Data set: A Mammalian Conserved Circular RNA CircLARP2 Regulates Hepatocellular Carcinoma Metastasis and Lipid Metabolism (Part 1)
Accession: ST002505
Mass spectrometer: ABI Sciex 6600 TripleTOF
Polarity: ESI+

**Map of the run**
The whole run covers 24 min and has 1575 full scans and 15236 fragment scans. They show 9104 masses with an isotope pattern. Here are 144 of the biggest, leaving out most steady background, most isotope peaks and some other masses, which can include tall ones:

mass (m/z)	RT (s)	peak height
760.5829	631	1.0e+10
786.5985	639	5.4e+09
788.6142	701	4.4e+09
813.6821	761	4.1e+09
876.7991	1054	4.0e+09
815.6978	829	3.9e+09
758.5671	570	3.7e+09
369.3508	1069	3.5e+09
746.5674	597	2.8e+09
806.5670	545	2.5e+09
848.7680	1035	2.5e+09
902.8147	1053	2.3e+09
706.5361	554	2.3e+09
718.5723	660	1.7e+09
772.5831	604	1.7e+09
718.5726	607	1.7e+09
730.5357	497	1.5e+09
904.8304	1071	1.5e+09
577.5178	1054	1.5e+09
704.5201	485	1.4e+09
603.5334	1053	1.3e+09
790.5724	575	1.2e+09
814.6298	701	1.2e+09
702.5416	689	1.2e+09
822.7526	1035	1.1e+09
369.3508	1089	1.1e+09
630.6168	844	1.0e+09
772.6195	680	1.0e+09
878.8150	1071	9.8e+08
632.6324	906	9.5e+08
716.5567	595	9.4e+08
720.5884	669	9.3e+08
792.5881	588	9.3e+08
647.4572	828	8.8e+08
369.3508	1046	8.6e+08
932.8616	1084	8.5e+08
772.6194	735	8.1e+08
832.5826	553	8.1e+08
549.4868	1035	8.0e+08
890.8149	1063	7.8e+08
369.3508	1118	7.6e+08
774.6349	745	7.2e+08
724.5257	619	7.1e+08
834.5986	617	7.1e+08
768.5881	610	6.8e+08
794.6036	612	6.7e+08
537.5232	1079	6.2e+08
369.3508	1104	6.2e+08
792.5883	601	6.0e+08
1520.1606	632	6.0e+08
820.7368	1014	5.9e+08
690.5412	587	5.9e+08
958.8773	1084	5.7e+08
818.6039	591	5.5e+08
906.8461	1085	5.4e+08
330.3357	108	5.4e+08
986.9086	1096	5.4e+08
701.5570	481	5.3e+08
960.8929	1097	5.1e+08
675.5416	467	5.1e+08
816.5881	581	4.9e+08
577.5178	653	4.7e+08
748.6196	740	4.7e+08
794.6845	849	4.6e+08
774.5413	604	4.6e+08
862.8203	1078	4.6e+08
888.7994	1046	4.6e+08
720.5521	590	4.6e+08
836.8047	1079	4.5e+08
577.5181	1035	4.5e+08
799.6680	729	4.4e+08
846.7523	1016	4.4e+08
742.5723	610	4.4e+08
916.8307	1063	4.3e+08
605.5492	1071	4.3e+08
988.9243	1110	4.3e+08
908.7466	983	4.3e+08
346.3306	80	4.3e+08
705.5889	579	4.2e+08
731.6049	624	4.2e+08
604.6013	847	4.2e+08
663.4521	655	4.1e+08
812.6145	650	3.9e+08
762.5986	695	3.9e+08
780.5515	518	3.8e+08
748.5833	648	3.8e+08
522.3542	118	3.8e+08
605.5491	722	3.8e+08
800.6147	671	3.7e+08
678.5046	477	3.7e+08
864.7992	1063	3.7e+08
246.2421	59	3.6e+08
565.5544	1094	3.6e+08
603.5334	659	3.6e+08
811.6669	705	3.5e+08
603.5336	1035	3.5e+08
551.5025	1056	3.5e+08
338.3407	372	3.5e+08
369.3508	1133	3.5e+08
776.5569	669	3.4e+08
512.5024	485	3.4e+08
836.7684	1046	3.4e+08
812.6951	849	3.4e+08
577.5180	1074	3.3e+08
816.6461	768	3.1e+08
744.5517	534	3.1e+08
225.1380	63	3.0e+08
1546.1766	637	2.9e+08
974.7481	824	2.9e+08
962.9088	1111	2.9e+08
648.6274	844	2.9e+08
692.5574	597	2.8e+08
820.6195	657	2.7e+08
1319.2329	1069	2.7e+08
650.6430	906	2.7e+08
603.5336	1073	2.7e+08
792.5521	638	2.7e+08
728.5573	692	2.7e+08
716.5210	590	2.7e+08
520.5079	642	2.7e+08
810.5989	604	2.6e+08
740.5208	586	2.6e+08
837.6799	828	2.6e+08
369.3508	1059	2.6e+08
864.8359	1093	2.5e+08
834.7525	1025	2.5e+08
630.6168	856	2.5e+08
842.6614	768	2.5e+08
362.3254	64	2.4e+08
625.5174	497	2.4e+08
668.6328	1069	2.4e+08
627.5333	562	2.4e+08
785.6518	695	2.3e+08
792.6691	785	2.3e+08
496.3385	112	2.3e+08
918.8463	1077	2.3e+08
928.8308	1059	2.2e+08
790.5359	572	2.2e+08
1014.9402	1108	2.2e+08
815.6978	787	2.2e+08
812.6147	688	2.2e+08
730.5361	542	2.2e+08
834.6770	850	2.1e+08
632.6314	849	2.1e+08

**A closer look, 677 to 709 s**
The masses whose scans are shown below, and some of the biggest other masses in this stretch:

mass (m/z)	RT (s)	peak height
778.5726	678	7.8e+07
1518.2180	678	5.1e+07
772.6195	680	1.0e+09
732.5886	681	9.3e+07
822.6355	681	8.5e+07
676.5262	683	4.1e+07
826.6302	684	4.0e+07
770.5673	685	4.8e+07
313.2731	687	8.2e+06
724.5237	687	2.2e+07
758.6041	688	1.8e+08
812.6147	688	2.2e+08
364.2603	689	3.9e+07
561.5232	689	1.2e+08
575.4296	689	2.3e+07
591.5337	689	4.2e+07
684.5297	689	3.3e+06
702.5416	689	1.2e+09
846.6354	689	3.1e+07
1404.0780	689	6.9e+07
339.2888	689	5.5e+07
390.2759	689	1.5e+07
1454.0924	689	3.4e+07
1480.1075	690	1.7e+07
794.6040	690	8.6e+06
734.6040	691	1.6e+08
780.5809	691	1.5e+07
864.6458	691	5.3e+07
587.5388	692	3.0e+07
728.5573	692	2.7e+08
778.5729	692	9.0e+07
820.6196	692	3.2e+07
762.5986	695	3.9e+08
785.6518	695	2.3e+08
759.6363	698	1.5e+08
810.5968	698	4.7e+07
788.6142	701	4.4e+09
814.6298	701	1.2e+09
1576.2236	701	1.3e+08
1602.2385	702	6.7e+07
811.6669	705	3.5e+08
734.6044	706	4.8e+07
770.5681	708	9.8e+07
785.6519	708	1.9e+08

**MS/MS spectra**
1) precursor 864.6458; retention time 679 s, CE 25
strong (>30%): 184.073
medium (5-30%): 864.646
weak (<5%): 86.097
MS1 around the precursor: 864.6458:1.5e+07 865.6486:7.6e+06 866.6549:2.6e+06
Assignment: Likely formula C50H90NO8P ([M+H]+, ion C50H91NO8P+). Estimated probability 1.00. Likely class: Glycerophospholipids.
Annotated peaks: m/z 864.646 C50H91NO8P+ precursor; m/z 184.073 C5H15NO4P+

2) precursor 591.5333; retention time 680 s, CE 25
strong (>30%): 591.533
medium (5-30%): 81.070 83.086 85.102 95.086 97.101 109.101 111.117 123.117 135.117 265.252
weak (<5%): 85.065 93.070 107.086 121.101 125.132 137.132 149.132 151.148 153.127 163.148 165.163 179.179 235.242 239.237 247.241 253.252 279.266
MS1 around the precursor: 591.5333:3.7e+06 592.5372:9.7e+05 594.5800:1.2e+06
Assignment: Likely formula C38H72O5 ([M+H-H2O]+, ion C38H71O4+). Estimated probability 0.93. Likely class: Glycerolipids.
Annotated peaks: m/z 591.533 C38H71O4+ precursor; m/z 265.252 C18H33O+; m/z 253.252 C17H33O+; m/z 239.237 C16H31O+; m/z 235.242 C17H31+; m/z 179.179 C13H23+; m/z 165.163 C12H21+; m/z 163.148 C12H19+; m/z 153.127 C10H17O+; m/z 151.148 C11H19+; m/z 149.132 C11H17+; m/z 137.132 C10H17+; m/z 135.117 C10H15+; m/z 125.132 C9H17+; m/z 123.117 C9H15+; m/z 121.101 C9H13+; m/z 111.117 C8H15+; m/z 109.101 C8H13+; m/z 107.086 C8H11+; m/z 97.101 C7H13+; m/z 95.086 C7H11+; m/z 93.070 C7H9+; m/z 85.102 C6H13+; m/z 85.065 C5H9O+; m/z 83.086 C6H11+; m/z 81.070 C6H9+

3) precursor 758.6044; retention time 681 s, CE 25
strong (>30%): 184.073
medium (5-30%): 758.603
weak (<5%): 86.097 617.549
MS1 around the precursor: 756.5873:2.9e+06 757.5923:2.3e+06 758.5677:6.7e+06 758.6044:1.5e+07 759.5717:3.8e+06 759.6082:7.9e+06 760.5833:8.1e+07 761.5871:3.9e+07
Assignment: Likely formula C43H84NO7P ([M+H]+, ion C43H85NO7P+). Estimated probability 0.98.
Annotated peaks: m/z 758.603 C43H85NO7P+ precursor; m/z 617.549 C40H73O4+; m/z 184.073 C5H15NO4P+

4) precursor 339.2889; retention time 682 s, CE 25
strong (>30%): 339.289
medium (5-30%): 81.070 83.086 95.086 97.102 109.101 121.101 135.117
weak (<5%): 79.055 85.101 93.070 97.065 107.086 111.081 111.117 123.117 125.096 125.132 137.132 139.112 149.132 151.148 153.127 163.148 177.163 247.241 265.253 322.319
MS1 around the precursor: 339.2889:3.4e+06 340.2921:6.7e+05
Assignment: The ion is C21H39O3+. Estimated probability 1.00. Likely class: Glycerolipids.
Annotated peaks: m/z 339.289 C21H39O3+ precursor; m/z 265.253 C18H33O+ (loss of C3H6O2); m/z 247.241 C18H31+ (loss of C3H8O3); m/z 163.148 C12H19+ (loss of C9H20O3); m/z 153.127 C10H17O+ (loss of C11H22O2); m/z 151.148 C11H19+ (loss of C10H20O3); m/z 149.132 C11H17+ (loss of C10H22O3); m/z 139.112 C9H15O+; m/z 137.132 C10H17+; m/z 135.117 C10H15+; m/z 125.132 C9H17+; m/z 125.096 C8H13O+; m/z 123.117 C9H15+; m/z 121.101 C9H13+; m/z 111.117 C8H15+; m/z 111.081 C7H11O+; m/z 109.101 C8H13+; m/z 107.086 C8H11+; m/z 97.102 C7H13+; m/z 97.065 C6H9O+; m/z 95.086 C7H11+; m/z 93.070 C7H9+; m/z 85.101 C6H13+; m/z 83.086 C6H11+; m/z 81.070 C6H9+; m/z 79.055 C6H7+

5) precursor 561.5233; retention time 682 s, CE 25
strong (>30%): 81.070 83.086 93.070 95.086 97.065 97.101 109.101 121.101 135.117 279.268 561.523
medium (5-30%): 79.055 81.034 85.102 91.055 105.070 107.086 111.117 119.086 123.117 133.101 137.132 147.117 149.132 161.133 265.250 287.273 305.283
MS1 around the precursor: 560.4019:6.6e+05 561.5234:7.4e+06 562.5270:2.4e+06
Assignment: Tentative composition C37H69O3+. Estimated probability 0.53.
Annotated peaks: m/z 561.523 C37H69O3+ precursor; m/z 287.273 C21H35+; m/z 279.268 C19H35O+; m/z 161.133 C12H17+; m/z 149.132 C11H17+; m/z 147.117 C11H15+; m/z 137.132 C10H17+; m/z 135.117 C10H15+; m/z 133.101 C10H13+; m/z 123.117 C9H15+; m/z 121.101 C9H13+; m/z 119.086 C9H11+; m/z 111.117 C8H15+; m/z 109.101 C8H13+; m/z 107.086 C8H11+; m/z 105.070 C8H9+; m/z 97.101 C7H13+; m/z 97.065 C6H9O+; m/z 95.086 C7H11+; m/z 93.070 C7H9+; m/z 91.055 C7H7+; m/z 85.102 C6H13+; m/z 83.086 C6H11+; m/z 81.070 C6H9+; m/z 81.034 C5H5O+; m/z 79.055 C6H7+

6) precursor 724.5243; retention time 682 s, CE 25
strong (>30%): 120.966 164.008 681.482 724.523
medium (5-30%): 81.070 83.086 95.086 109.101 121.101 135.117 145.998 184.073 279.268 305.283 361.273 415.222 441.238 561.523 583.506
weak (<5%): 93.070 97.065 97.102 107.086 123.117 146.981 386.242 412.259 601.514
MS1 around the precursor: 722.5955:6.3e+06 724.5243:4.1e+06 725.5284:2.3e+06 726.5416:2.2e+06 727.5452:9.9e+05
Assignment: The ion is C39H76NNaO7P+. Estimated probability 0.97. Likely class: Glycerophospholipids.
Annotated peaks: m/z 724.523 C39H76NNaO7P+ precursor; m/z 681.482 C37H71NaO7P+ (loss of C2H5N); m/z 583.506 C37H68NaO3+ (loss of C2H8NO4P); m/z 441.238 C21H39NaO6P+; m/z 415.222 C19H37NaO6P+; m/z 361.273 C21H38NaO3+; m/z 305.283 C21H37O+; m/z 279.268 C19H35O+; m/z 164.008 C2H8NNaO4P+; m/z 145.998 C2H6NNaO3P+; m/z 135.117 C10H15+; m/z 121.101 C9H13+; m/z 109.101 C8H13+; m/z 97.102 C7H13+; m/z 97.065 C6H9O+; m/z 95.086 C7H11+; m/z 83.086 C6H11+; m/z 81.070 C6H9+

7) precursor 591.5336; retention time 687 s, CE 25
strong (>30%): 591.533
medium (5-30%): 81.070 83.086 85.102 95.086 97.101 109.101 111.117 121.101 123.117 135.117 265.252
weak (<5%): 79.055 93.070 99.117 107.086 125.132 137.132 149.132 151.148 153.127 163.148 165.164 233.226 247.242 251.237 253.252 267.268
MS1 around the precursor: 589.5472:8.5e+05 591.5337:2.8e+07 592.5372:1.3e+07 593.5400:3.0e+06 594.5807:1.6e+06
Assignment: The ion is C38H71O4+. Estimated probability 1.00. Likely class: Glycerolipids.
Annotated peaks: m/z 591.533 C38H71O4+ precursor; m/z 267.268 C18H35O+; m/z 265.252 C18H33O+; m/z 253.252 C17H33O+; m/z 251.237 C17H31O+; m/z 247.242 C18H31+; m/z 233.226 C17H29+; m/z 165.164 C12H21+; m/z 163.148 C12H19+; m/z 153.127 C10H17O+; m/z 151.148 C11H19+; m/z 149.132 C11H17+; m/z 137.132 C10H17+; m/z 135.117 C10H15+; m/z 125.132 C9H17+; m/z 123.117 C9H15+; m/z 121.101 C9H13+; m/z 111.117 C8H15+; m/z 109.101 C8H13+; m/z 107.086 C8H11+; m/z 99.117 C7H15+; m/z 97.101 C7H13+; m/z 95.086 C7H11+; m/z 93.070 C7H9+; m/z 85.102 C6H13+; m/z 83.086 C6H11+; m/z 81.070 C6H9+; m/z 79.055 C6H7+

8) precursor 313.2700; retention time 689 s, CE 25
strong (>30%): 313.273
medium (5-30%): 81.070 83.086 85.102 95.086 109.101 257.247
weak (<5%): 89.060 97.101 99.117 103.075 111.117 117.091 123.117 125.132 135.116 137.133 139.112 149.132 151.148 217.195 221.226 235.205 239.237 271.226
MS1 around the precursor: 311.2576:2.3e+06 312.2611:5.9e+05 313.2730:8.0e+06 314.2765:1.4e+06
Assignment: Fragments with one fitting formula: 111.117 C8H15+, 109.101 C8H13+, 103.075 C5H11O2+, 99.117 C7H15+, 97.101 C7H13+, 95.086 C7H11+, 89.060 C4H9O2+, 85.102 C6H13+, 83.086 C6H11+, 81.070 C6H9+.

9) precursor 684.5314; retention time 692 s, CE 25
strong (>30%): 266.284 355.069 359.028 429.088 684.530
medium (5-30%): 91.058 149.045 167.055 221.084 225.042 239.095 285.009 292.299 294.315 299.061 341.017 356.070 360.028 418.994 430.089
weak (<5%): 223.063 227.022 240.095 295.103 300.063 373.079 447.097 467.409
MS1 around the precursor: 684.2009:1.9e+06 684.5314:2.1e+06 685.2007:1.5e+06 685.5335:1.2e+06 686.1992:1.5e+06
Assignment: The ion is C39H75NO6P+. This ion alone may not settle the call.

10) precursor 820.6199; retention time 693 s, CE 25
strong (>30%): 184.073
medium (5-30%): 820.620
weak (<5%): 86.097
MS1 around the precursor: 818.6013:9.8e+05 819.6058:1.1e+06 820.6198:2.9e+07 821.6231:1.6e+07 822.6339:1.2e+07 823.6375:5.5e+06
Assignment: Likely formula C48H86NO7P ([M+H]+, ion C48H87NO7P+). Estimated probability 0.88.
Annotated peaks: m/z 820.620 C48H87NO7P+ precursor; m/z 184.073 C5H15NO4P+

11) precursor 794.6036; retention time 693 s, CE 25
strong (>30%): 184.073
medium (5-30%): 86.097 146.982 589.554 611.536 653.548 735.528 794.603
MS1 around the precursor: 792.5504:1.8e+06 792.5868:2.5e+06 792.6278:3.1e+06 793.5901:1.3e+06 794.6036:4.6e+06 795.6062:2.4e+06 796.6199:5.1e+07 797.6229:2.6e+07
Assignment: Likely formula C46H84NO7P ([M+H]+, ion C46H85NO7P+). Estimated probability 0.89. Likely class: Glycerophospholipids. This scan alone may not settle the call.
Annotated peaks: m/z 794.603 C46H85NO7P+ precursor; m/z 653.548 C36H78O7P+ (loss of C10H7N); m/z 589.554 C39H73O3+; m/z 184.073 C5H15NO4P+; m/z 86.097 C5H12N+

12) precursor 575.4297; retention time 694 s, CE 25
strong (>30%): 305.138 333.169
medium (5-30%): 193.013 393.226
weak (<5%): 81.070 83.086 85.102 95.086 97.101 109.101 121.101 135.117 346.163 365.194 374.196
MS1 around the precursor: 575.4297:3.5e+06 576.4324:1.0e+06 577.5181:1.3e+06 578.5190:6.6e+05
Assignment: The ion is C35H59O6+.

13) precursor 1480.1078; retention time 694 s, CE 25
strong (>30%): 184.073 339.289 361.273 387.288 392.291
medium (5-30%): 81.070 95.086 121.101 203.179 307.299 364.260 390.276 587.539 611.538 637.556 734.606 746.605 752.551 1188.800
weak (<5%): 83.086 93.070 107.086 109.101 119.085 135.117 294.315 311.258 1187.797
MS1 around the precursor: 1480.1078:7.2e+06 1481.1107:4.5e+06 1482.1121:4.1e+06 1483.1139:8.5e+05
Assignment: Tentative composition C84H157N2O14P2+.
Annotated peaks: m/z 1187.797 C63H117N2O14P2+; m/z 392.291 C24H40O4+•; m/z 390.276 C24H38O4+•; m/z 339.289 C21H39O3+; m/z 307.299 C21H39O+; m/z 294.315 C20H40N+; m/z 203.179 C15H23+; m/z 184.073 C5H15NO4P+; m/z 135.117 C10H15+; m/z 121.101 C9H13+; m/z 119.085 C9H11+; m/z 109.101 C8H13+; m/z 107.086 C8H11+; m/z 95.086 C7H11+; m/z 93.070 C7H9+; m/z 83.086 C6H11+; m/z 81.070 C6H9+

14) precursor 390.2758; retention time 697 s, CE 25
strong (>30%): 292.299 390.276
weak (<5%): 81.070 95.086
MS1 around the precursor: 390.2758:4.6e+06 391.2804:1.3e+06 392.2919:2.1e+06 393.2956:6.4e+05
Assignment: Appears at about the same time as scan 13, whose fragments include this mass, so it may be a piece formed before the scan. Without that clue: The ion is C20H41NO4P+.

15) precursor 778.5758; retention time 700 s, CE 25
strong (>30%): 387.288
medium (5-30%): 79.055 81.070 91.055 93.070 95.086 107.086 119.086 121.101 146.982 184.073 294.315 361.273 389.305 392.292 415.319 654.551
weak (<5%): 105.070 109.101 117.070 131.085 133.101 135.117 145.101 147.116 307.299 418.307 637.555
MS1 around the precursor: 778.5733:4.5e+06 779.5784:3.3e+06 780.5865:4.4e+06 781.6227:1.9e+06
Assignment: The ion is C45H81NO7P+.

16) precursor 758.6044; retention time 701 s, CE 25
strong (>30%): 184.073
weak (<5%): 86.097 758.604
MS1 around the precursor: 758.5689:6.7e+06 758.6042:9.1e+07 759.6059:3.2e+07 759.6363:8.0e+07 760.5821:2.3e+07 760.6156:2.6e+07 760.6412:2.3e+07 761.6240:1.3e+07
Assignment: Likely formula C43H84NO7P ([M+H]+, ion C43H85NO7P+). Estimated probability 0.87. Likely class: Glycerophospholipids.
Annotated peaks: m/z 758.604 C43H85NO7P+ precursor; m/z 184.073 C5H15NO4P+

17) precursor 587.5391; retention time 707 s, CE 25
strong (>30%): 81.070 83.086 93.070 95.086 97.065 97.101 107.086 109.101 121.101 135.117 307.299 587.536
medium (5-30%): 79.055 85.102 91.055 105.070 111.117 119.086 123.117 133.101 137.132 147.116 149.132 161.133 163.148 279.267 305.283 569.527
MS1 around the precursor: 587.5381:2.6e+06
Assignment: Tentative composition C39H71O3+. Estimated probability 0.53.
Annotated peaks: m/z 587.536 C39H71O3+ precursor; m/z 307.299 C21H39O+; m/z 305.283 C21H37O+; m/z 163.148 C12H19+; m/z 161.133 C12H17+; m/z 149.132 C11H17+; m/z 147.116 C11H15+; m/z 137.132 C10H17+; m/z 135.117 C10H15+; m/z 133.101 C10H13+; m/z 123.117 C9H15+; m/z 121.101 C9H13+; m/z 119.086 C9H11+; m/z 111.117 C8H15+; m/z 109.101 C8H13+; m/z 107.086 C8H11+; m/z 105.070 C8H9+; m/z 97.101 C7H13+; m/z 97.065 C6H9O+; m/z 95.086 C7H11+; m/z 93.070 C7H9+; m/z 91.055 C7H7+; m/z 85.102 C6H13+; m/z 83.086 C6H11+; m/z 81.070 C6H9+; m/z 79.055 C6H7+

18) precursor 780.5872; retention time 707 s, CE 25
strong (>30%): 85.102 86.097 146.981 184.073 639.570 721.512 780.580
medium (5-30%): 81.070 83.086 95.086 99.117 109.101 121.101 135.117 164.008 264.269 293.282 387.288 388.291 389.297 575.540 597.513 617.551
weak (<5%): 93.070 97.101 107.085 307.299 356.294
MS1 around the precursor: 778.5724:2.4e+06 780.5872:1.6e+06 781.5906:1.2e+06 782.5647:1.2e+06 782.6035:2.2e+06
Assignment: Precursor loses C2H8NO4P to 639.570. Fragments with one fitting formula: 135.117 C10H15+, 121.101 C9H13+, 109.101 C8H13+, 99.117 C7H15+, 95.086 C7H11+, 86.097 C5H12N+, 85.102 C6H13+, 83.086 C6H11+, 81.070 C6H9+.

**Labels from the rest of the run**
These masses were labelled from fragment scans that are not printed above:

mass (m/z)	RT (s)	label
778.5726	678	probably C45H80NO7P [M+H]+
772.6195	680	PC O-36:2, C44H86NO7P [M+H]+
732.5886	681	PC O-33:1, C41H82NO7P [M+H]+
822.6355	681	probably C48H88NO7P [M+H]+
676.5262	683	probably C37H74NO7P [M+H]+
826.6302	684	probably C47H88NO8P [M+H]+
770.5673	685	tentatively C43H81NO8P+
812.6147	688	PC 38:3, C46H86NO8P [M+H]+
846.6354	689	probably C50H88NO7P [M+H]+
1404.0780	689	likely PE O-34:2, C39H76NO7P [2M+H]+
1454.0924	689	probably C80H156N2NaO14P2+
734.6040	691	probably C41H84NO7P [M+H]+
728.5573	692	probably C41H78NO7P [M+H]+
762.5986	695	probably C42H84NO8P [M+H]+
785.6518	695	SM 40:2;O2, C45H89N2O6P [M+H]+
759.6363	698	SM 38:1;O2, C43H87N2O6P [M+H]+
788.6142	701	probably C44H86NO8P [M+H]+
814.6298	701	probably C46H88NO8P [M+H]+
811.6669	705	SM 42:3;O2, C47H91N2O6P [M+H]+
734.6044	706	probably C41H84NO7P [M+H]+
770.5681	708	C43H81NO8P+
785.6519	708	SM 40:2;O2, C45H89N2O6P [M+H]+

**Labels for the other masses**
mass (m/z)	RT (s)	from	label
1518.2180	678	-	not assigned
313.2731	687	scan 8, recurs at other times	not assigned (perhaps background, or a peak's tail)
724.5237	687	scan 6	C39H76NNaO7P+
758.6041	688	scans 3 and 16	probably C43H84NO7P [M+H]+
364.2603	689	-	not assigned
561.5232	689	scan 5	tentatively C37H69O3+
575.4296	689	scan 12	probably C35H59O6+
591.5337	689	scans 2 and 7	probably C38H72O5 [M+H-H2O]+
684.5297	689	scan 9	probably C39H75NO6P+
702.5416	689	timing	probably [M+H]+ of the molecule that gives 1404.0780 (likely PE O-34:2)
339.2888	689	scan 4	C21H39O3+
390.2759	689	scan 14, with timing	C20H41NO4P+, probably an in-source fragment of the molecule that gives 1480.1075 (tentatively C84H157N2O14P2+)
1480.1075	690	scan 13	tentatively C84H157N2O14P2+
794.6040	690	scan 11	probably C46H84NO7P [M+H]+
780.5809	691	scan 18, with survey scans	probably an isotope peak of 778.5729
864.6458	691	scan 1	probably C50H90NO8P [M+H]+
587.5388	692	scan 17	tentatively C39H71O3+
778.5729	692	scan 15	probably C45H81NO7P+
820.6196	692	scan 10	probably C48H86NO7P [M+H]+
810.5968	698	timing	probably [M+Na]+ of the molecule that gives 788.6142 (C44H86NO8P)
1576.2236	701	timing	probably [2M+H]+ of the molecule that gives 788.6142 (C44H86NO8P)
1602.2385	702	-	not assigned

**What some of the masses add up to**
- At 689 s, 2 masses probably come from one molecule, likely PE O-34:2 (C39H76NO7P): 1404.0780 [2M+H]+ and 702.5416 [M+H]+.
- At 701 s, 3 masses probably come from one molecule, C44H86NO8P: 788.6142 [M+H]+, 810.5968 [M+Na]+ and 1576.2236 [2M+H]+.